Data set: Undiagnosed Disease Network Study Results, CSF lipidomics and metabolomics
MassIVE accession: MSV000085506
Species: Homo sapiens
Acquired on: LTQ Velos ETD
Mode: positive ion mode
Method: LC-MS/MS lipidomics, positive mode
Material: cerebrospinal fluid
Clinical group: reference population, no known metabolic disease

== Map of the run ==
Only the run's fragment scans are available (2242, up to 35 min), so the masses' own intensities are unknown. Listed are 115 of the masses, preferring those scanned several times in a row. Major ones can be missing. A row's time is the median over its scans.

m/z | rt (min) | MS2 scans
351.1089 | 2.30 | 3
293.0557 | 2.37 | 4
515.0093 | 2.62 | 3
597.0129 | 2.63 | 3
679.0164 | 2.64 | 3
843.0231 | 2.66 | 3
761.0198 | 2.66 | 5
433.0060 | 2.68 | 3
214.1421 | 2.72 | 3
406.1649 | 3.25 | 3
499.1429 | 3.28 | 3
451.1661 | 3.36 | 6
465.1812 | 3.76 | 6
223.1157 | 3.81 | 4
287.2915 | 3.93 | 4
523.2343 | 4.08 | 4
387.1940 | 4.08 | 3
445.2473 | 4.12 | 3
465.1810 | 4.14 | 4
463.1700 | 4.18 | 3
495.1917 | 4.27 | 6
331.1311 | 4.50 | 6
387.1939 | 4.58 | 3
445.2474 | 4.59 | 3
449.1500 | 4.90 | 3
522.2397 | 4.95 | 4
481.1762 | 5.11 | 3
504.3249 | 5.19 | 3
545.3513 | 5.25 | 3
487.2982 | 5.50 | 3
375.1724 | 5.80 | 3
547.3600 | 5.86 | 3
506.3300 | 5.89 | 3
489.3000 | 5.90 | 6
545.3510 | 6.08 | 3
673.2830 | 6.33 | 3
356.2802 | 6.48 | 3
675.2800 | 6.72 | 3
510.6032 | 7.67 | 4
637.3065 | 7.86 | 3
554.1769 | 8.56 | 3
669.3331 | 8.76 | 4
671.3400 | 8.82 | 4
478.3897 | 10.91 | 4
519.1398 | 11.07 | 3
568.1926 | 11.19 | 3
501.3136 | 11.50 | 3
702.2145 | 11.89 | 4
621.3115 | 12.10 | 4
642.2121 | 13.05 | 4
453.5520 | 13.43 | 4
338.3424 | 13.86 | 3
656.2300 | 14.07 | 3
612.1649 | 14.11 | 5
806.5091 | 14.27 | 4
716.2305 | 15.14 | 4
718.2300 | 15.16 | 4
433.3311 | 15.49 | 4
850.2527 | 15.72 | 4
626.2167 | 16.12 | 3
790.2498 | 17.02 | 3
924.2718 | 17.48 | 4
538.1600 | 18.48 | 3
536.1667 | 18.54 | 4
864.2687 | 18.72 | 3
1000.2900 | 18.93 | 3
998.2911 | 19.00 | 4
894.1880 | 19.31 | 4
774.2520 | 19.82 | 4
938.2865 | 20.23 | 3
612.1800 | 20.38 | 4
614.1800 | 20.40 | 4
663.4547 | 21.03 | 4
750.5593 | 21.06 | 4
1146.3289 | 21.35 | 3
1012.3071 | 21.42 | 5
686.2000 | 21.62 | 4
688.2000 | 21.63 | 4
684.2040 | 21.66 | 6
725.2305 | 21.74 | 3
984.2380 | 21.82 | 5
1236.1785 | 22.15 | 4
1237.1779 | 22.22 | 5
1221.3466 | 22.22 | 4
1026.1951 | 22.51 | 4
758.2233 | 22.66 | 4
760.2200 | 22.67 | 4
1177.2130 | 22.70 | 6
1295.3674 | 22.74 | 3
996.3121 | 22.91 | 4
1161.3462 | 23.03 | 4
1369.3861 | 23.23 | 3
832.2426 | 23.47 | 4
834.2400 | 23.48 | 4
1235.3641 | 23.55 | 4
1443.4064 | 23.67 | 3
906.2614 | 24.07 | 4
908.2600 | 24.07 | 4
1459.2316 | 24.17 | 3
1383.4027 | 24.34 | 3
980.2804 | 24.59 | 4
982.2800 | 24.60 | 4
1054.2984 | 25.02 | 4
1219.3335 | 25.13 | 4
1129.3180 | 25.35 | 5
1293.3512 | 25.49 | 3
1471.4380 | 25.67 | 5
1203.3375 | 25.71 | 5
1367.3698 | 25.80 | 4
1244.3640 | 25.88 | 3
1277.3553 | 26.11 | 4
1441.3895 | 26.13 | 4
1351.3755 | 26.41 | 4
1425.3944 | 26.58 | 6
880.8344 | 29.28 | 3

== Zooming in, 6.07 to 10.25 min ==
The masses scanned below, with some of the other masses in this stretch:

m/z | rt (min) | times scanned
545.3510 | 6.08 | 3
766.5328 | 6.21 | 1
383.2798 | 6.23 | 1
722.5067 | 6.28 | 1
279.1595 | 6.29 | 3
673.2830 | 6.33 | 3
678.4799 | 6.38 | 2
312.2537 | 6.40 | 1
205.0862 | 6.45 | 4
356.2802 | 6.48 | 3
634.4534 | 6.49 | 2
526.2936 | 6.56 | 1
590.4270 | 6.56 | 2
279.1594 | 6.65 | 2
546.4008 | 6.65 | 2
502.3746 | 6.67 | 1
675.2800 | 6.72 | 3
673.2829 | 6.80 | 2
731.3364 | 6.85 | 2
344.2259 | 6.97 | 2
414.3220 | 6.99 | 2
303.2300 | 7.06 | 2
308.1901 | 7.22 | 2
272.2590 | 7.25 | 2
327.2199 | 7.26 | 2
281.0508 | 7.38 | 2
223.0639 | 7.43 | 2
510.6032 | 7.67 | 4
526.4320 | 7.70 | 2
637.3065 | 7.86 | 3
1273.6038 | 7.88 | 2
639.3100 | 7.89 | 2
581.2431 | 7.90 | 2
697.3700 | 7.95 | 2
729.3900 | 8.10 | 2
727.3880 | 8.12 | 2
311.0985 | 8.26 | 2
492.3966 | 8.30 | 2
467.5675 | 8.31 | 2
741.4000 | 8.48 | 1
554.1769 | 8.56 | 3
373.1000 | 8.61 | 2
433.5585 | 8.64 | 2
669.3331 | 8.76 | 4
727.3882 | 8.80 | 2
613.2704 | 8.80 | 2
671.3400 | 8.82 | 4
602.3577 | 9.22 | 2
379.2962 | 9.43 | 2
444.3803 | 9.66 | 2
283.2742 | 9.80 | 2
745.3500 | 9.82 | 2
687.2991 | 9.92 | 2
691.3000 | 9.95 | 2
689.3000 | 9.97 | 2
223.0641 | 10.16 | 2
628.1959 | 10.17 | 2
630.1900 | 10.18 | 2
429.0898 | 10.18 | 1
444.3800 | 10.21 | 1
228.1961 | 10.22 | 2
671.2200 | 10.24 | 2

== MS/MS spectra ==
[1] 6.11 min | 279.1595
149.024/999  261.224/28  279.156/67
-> Tentatively Dibutyl phthalate, CCCCOC(=O)c1ccccc1C(=O)OCCCC or a related isomer (C16H22O4, [M+H]+). (p = 0.51).
Annotated peaks:
149.024 = C8H5O3+

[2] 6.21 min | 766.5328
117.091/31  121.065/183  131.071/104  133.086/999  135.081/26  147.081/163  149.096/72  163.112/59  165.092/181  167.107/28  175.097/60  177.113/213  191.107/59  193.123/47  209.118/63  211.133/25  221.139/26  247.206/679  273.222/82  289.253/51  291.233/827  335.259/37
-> Tentatively CCCCCCCCCc1ccc(OCCOCCOCCOCCOCCOCCOCCOCCOCCOCCOCCOCCO)cc1 or a related isomer (C39H72O13, [M+NH4]+). (p = 0.53).
Annotated peaks:
121.065 = C8H9O+
131.071 = C6H11O3+
133.086 = C6H13O3+
147.081 = C10H11O+
149.096 = C10H13O+
163.112 = C11H15O+
165.092 = C10H13O2+
175.097 = C8H15O4+
177.113 = C8H17O4+
191.107 = C12H15O2+
193.123 = C12H17O2+
209.118 = C12H17O3+
247.206 = C17H27O+
273.222 = C19H29O+
289.253 = C20H33O+
291.233 = C19H31O2+
Ranked candidates for C39H72O13 [M+NH4]+:
CCCCCCCCCc1ccc(OCCOCCOCCOCCOCCOCCOCCOCCOCCOCCOCCOCCO)cc1 (36%)
CCC(C)CCC(CC)c1ccc(OCCOCCOCCOCCOCCOCCOCCOCCOCCOCCOCCOCCO)cc1 (4%)
CCCCCCC(C)(C)c1ccc(OCCOCCOCCOCCOCCOCCOCCOCCOCCOCCOCCOCCO)cc1 (3%)
something else (57%)

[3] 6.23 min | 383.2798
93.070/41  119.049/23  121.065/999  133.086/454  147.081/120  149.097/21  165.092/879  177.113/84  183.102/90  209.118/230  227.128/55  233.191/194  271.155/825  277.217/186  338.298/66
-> Composition C22H39O5+; not identified further. (p = 1.00). Class: Benzene and substituted derivatives.
Annotated peaks:
93.070 = C7H9+
121.065 = C8H9O+
147.081 = C10H11O+
165.092 = C10H13O2+
183.102 = C10H15O3+
209.118 = C12H17O3+
227.128 = C12H19O4+
233.191 = C16H25O+
271.155 = C14H23O5+
277.217 = C18H29O2+

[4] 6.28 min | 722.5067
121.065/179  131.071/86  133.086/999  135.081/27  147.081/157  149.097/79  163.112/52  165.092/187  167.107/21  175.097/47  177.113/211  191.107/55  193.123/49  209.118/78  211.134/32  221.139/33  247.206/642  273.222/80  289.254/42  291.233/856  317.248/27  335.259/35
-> Tentatively CCCCCCCCCc1ccc(OCCOCCOCCOCCOCCOCCOCCOCCOCCOCCOCCO)cc1 or a related isomer (C37H68O12, [M+NH4]+). (p = 0.53).
Annotated peaks:
121.065 = C8H9O+
131.071 = C6H11O3+
133.086 = C6H13O3+
147.081 = C10H11O+
149.097 = C10H13O+
163.112 = C11H15O+
165.092 = C10H13O2+
175.097 = C8H15O4+
177.113 = C8H17O4+
191.107 = C12H15O2+
193.123 = C12H17O2+
209.118 = C12H17O3+
247.206 = C17H27O+
273.222 = C19H29O+
289.254 = C20H33O+
291.233 = C19H31O2+
Ranked candidates for C37H68O12 [M+NH4]+:
CCCCCCCCCc1ccc(OCCOCCOCCOCCOCCOCCOCCOCCOCCOCCOCCO)cc1 (39%)
CCCCCCC(C)(C)c1ccc(OCCOCCOCCOCCOCCOCCOCCOCCOCCOCCOCCO)cc1 (5%)
CCC(C)CCC(CC)c1ccc(OCCOCCOCCOCCOCCOCCOCCOCCOCCOCCOCCO)cc1 (5%)
CCCCCC(C)(CC)c1ccc(OCCOCCOCCOCCOCCOCCOCCOCCOCCOCCOCCO)cc1 (4%)
something else (47%)

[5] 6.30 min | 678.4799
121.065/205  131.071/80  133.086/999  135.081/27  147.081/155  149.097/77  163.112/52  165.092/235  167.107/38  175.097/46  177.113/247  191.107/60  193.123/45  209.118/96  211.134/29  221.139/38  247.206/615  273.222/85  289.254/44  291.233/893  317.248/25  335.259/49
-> Tentatively CCCCCCCCCc1ccc(OCCOCCOCCOCCOCCOCCOCCOCCOCCOCCO)cc1 or a related isomer (C35H64O11, [M+NH4]+). (p = 0.53).
Annotated peaks:
121.065 = C8H9O+
131.071 = C6H11O3+
133.086 = C6H13O3+
147.081 = C10H11O+
149.097 = C10H13O+
163.112 = C11H15O+
165.092 = C10H13O2+
175.097 = C8H15O4+
177.113 = C8H17O4+
191.107 = C12H15O2+
193.123 = C12H17O2+
209.118 = C12H17O3+
247.206 = C17H27O+
273.222 = C19H29O+
289.254 = C20H33O+
291.233 = C19H31O2+
335.259 = C21H35O3+
Ranked candidates for C35H64O11 [M+NH4]+:
CCCCCCCCCc1ccc(OCCOCCOCCOCCOCCOCCOCCOCCOCCOCCO)cc1 (34%)
CC(C)CC(C)CC(C)c1ccc(OCCOCCOCCOCCOCCOCCOCCOCCOCCOCCO)cc1 (6%)
CCC(C)CCC(CC)c1ccc(OCCOCCOCCOCCOCCOCCOCCOCCOCCOCCO)cc1 (6%)
CCCCCCC(C)(C)c1ccc(OCCOCCOCCOCCOCCOCCOCCOCCOCCOCCO)cc1 (4%)
CC(C)CCCCCCc1ccc(OCCOCCOCCOCCOCCOCCOCCOCCOCCOCCO)cc1 (3%)
something else (47%)

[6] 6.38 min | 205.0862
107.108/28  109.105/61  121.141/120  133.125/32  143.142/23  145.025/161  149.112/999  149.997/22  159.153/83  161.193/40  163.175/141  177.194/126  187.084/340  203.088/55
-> Best ion formula, uncertain: C12H13O3+. A better scan would help confirm this. Some main peaks are unassigned, so the spectrum may be mixed.

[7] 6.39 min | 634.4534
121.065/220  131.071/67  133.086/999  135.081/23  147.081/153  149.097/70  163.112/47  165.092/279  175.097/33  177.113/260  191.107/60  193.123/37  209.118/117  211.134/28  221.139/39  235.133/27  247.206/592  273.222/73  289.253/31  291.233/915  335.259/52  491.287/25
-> [M+NH4]+ of C33H60O10; best candidate, uncertain: Nonoxynol-9, CCCCCCCCCc1ccc(OCCOCCOCCOCCOCCOCCOCCOCCOCCO)cc1. (p = 0.52).
Annotated peaks:
121.065 = C8H9O+
131.071 = C6H11O3+
133.086 = C6H13O3+
147.081 = C10H11O+
149.097 = C10H13O+
163.112 = C11H15O+
165.092 = C10H13O2+
177.113 = C8H17O4+
191.107 = C12H15O2+
209.118 = C12H17O3+
247.206 = C17H27O+
273.222 = C19H29O+
291.233 = C19H31O2+
335.259 = C21H35O3+
Ranked candidates for C33H60O10 [M+NH4]+:
Nonoxynol-9, CCCCCCCCCc1ccc(OCCOCCOCCOCCOCCOCCOCCOCCOCCO)cc1 (52%)
CCC(C)CCC(CC)c1ccc(OCCOCCOCCOCCOCCOCCOCCOCCOCCO)cc1 (7%)
CCC(C)CC(C)(CC)c1ccc(OCCOCCOCCOCCOCCOCCOCCOCCOCCO)cc1 (6%)
CCCCCCC(C)(C)c1ccc(OCCOCCOCCOCCOCCOCCOCCOCCOCCO)cc1 (5%)
something else (30%)

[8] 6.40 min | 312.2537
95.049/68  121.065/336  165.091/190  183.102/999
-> [M+NH4]+ of C18H30O3; best candidate, uncertain: NP-40, CC(C)(C)CC(C)(C)c1ccc(OCCOCCO)cc1. (p = 0.55).
Annotated peaks:
95.049 = C6H7O+
121.065 = C8H9O+
165.091 = C10H13O2+
183.102 = C10H15O3+
Ranked candidates for C18H30O3 [M+NH4]+:
NP-40, CC(C)(C)CC(C)(C)c1ccc(OCCOCCO)cc1 (55%)
something else (45%)

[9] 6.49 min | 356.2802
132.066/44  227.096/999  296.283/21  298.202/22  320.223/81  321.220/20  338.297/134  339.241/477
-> Composition C20H38NO4+; not identified further. A better scan would help confirm this. Some main peaks are unassigned, so the spectrum may be mixed.

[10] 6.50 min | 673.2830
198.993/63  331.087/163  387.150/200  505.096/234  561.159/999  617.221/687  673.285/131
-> Precursor loses C4H8 to 617.221. Tentative formulas, best first: C33H46NaO13+, score 0.34.

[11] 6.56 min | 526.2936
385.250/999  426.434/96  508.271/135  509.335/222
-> Composition C27H45NO7P+; not identified further. A better scan would help confirm this. (p = 0.96).
Annotated peaks:
385.250 = C21H38O4P+

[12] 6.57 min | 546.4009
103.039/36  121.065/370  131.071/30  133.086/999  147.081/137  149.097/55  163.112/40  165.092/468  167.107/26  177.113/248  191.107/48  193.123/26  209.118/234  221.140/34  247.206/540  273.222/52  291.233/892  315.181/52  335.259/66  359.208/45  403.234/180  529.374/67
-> Tentatively CCCCCCCCCc1ccc(OCCOCCOCCOCCOCCOCCOCCO)cc1 or a related isomer (C29H52O8, [M+NH4]+). (p = 0.51).
Annotated peaks:
121.065 = C8H9O+
147.081 = C10H11O+
149.097 = C10H13O+
165.092 = C10H13O2+
191.107 = C12H15O2+
209.118 = C12H17O3+
247.206 = C17H27O+
273.222 = C19H29O+
291.233 = C19H31O2+
315.181 = C16H27O6+
359.208 = C18H31O7+
403.234 = C20H35O8+
529.374 = C29H53O8+ loss of NH3
Ranked candidates for C29H52O8 [M+NH4]+:
CCCCCCCCCc1ccc(OCCOCCOCCOCCOCCOCCOCCO)cc1 (21%)
CCCCCCC(C)(C)c1ccc(OCCOCCOCCOCCOCCOCCOCCO)cc1 (17%)
something else (62%)

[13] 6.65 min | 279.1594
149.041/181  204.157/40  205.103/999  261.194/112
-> Composition C16H23O4+; not identified further. A better scan would help confirm this.

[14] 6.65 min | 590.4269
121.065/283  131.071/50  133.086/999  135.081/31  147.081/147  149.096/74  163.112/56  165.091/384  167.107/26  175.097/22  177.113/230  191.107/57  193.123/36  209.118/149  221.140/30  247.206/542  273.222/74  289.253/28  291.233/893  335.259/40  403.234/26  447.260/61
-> Tentatively CCCCCCCCCc1ccc(OCCOCCOCCOCCOCCOCCOCCOCCO)cc1 or a related isomer (C31H56O9, [M+NH4]+). (p = 0.52).
Annotated peaks:
121.065 = C8H9O+
131.071 = C6H11O3+
147.081 = C10H11O+
149.096 = C10H13O+
163.112 = C11H15O+
165.091 = C10H13O2+
191.107 = C12H15O2+
209.118 = C12H17O3+
247.206 = C17H27O+
273.222 = C19H29O+
291.233 = C19H31O2+
447.260 = C22H39O9+
Ranked candidates for C31H56O9 [M+NH4]+:
CCCCCCCCCc1ccc(OCCOCCOCCOCCOCCOCCOCCOCCO)cc1 (32%)
CCCCCCC(C)(C)c1ccc(OCCOCCOCCOCCOCCOCCOCCOCCO)cc1 (6%)
CCC(C)CCC(CC)c1ccc(OCCOCCOCCOCCOCCOCCOCCOCCO)cc1 (4%)
CCCCC(CCCC)c1ccc(OCCOCCOCCOCCOCCOCCOCCOCCO)cc1 (4%)
CCCCCC(C)(CC)c1ccc(OCCOCCOCCOCCOCCOCCOCCOCCO)cc1 (3%)
something else (51%)

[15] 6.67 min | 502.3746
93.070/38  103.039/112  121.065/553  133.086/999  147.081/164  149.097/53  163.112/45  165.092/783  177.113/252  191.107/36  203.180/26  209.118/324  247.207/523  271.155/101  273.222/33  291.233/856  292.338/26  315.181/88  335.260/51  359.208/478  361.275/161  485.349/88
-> Tentatively CCCCCCCCCc1ccc(OCCOCCOCCOCCOCCOCCO)cc1 or a related isomer (C27H48O7, [M+NH4]+). (p = 0.51).
Annotated peaks:
103.039 = C4H7O3+
121.065 = C8H9O+
147.081 = C10H11O+
149.097 = C10H13O+
163.112 = C11H15O+
165.092 = C10H13O2+
209.118 = C12H17O3+
247.207 = C17H27O+
271.155 = C14H23O5+
315.181 = C16H27O6+
359.208 = C18H31O7+
485.349 = C27H49O7+ loss of NH3
Ranked candidates for C27H48O7 [M+NH4]+:
CCCCCCCCCc1ccc(OCCOCCOCCOCCOCCOCCO)cc1 (37%)
CCCCCCC(C)(C)c1ccc(OCCOCCOCCOCCOCCOCCO)cc1 (29%)
CCC(C)CCC(CC)c1ccc(OCCOCCOCCOCCOCCOCCO)cc1 (4%)
something else (30%)

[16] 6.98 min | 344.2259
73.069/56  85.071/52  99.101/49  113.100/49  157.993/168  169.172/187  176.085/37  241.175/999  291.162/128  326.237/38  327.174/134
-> Best ion formula, uncertain: C18H34NO3S+. A better scan would help confirm this. Some main peaks are unassigned, so the spectrum may be mixed.

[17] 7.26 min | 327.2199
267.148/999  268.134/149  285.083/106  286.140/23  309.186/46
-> Tentative formulas, best first: C19H27N4O+, score 0.08.

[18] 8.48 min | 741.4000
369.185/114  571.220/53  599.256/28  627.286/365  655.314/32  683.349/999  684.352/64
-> Formula only (level 4): C39H49FN10O4, [M+H]+.
Annotated peaks:
571.220 = C29H28FN8O4+
627.286 = C33H36FN8O4+
683.349 = C37H44FN8O4+ loss of C2H6N2

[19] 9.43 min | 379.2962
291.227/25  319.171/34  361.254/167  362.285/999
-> Composition C22H39N2O3+; not identified further. A better scan would help confirm this. Some main peaks are unassigned, so the spectrum may be mixed.

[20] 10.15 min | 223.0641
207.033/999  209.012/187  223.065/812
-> Best ion formula, uncertain: C11H12ClN2O+. A better scan would help confirm this. (p = 0.67).
Annotated peaks:
207.033 = C10H8ClN2O+ loss of CH4
223.065 = precursor

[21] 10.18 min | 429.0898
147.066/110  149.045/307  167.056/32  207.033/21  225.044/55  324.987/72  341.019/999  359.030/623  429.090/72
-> Reads as siloxane background ion. (p = 0.95)

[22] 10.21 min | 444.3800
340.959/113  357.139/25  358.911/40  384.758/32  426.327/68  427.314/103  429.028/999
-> Reads as siloxane background ion. A better scan would help confirm this. (p = 0.93)

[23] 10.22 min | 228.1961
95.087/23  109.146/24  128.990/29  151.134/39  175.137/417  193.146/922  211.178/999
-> Composition C13H26NO2+; not identified further.

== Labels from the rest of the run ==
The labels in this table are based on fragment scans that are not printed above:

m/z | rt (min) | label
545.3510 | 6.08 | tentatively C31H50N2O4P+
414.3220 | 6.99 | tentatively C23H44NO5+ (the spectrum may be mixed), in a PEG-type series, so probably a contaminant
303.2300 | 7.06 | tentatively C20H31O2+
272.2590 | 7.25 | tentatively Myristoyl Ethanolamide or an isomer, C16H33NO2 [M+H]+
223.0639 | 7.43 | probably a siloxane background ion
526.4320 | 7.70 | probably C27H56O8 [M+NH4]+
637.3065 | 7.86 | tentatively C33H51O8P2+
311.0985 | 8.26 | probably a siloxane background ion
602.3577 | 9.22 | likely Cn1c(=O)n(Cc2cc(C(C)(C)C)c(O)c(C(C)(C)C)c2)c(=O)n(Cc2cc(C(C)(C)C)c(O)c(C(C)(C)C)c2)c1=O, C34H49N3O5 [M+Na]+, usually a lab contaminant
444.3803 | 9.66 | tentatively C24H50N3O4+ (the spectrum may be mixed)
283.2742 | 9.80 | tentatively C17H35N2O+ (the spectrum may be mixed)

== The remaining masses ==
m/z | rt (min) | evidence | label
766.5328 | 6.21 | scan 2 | tentatively CCCCCCCCCc1ccc(OCCOCCOCCOCCOCCOCCOCCOCCOCCOCCOCCOCCO)cc1 or an isomer, C39H72O13 [M+NH4]+, usually a lab contaminant
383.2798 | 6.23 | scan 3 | C22H39O5+
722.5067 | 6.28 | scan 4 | tentatively CCCCCCCCCc1ccc(OCCOCCOCCOCCOCCOCCOCCOCCOCCOCCOCCO)cc1 or an isomer, C37H68O12 [M+NH4]+, usually a lab contaminant
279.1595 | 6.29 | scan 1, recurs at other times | tentatively Dibutyl phthalate or an isomer, C16H22O4 [M+H]+, usually a lab contaminant (perhaps background, or a peak's tail)
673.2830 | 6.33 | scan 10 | unknown
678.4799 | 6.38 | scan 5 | tentatively CCCCCCCCCc1ccc(OCCOCCOCCOCCOCCOCCOCCOCCOCCOCCO)cc1 or an isomer, C35H64O11 [M+NH4]+, usually a lab contaminant
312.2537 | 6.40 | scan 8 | tentatively NP-40, C18H30O3 [M+NH4]+, usually a lab contaminant
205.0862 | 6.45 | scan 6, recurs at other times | tentatively C12H13O3+ (the spectrum may be mixed) (perhaps background, or a peak's tail)
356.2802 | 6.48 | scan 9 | probably C20H38NO4+ (the spectrum may be mixed)
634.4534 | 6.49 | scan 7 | tentatively Nonoxynol-9, C33H60O10 [M+NH4]+, usually a lab contaminant
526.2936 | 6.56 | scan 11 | probably C27H45NO7P+
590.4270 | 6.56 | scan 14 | tentatively CCCCCCCCCc1ccc(OCCOCCOCCOCCOCCOCCOCCOCCO)cc1 or an isomer, C31H56O9 [M+NH4]+, usually a lab contaminant
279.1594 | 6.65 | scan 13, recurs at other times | probably C16H23O4+ (perhaps background, or a peak's tail)
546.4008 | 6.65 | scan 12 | tentatively CCCCCCCCCc1ccc(OCCOCCOCCOCCOCCOCCOCCO)cc1 or an isomer, C29H52O8 [M+NH4]+, usually a lab contaminant
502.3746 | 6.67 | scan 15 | tentatively CCCCCCCCCc1ccc(OCCOCCOCCOCCOCCOCCO)cc1 or an isomer, C27H48O7 [M+NH4]+, usually a lab contaminant
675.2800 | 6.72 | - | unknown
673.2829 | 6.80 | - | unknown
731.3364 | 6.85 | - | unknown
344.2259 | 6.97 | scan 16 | tentatively C18H34NO3S+ (the spectrum may be mixed)
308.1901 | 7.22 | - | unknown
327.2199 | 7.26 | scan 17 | unknown
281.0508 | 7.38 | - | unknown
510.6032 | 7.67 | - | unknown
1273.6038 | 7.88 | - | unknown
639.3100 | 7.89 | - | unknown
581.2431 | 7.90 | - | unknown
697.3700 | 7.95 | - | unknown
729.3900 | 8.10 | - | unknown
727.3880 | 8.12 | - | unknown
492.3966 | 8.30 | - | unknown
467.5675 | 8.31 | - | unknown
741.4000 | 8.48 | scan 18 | probably C39H49FN10O4 [M+H]+
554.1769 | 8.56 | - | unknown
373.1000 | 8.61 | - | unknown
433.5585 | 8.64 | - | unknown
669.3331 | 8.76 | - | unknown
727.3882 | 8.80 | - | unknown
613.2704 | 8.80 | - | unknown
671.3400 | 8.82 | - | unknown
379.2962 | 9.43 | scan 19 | probably C22H39N2O3+ (the spectrum may be mixed)
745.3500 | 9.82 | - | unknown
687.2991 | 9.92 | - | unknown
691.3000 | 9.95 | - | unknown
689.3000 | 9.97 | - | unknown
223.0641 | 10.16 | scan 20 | tentatively C11H12ClN2O+
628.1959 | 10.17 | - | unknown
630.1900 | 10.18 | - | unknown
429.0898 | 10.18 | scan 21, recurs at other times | probably a siloxane background ion (perhaps background, or a peak's tail)
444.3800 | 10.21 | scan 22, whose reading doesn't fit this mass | unknown
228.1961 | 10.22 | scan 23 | probably C13H26NO2+
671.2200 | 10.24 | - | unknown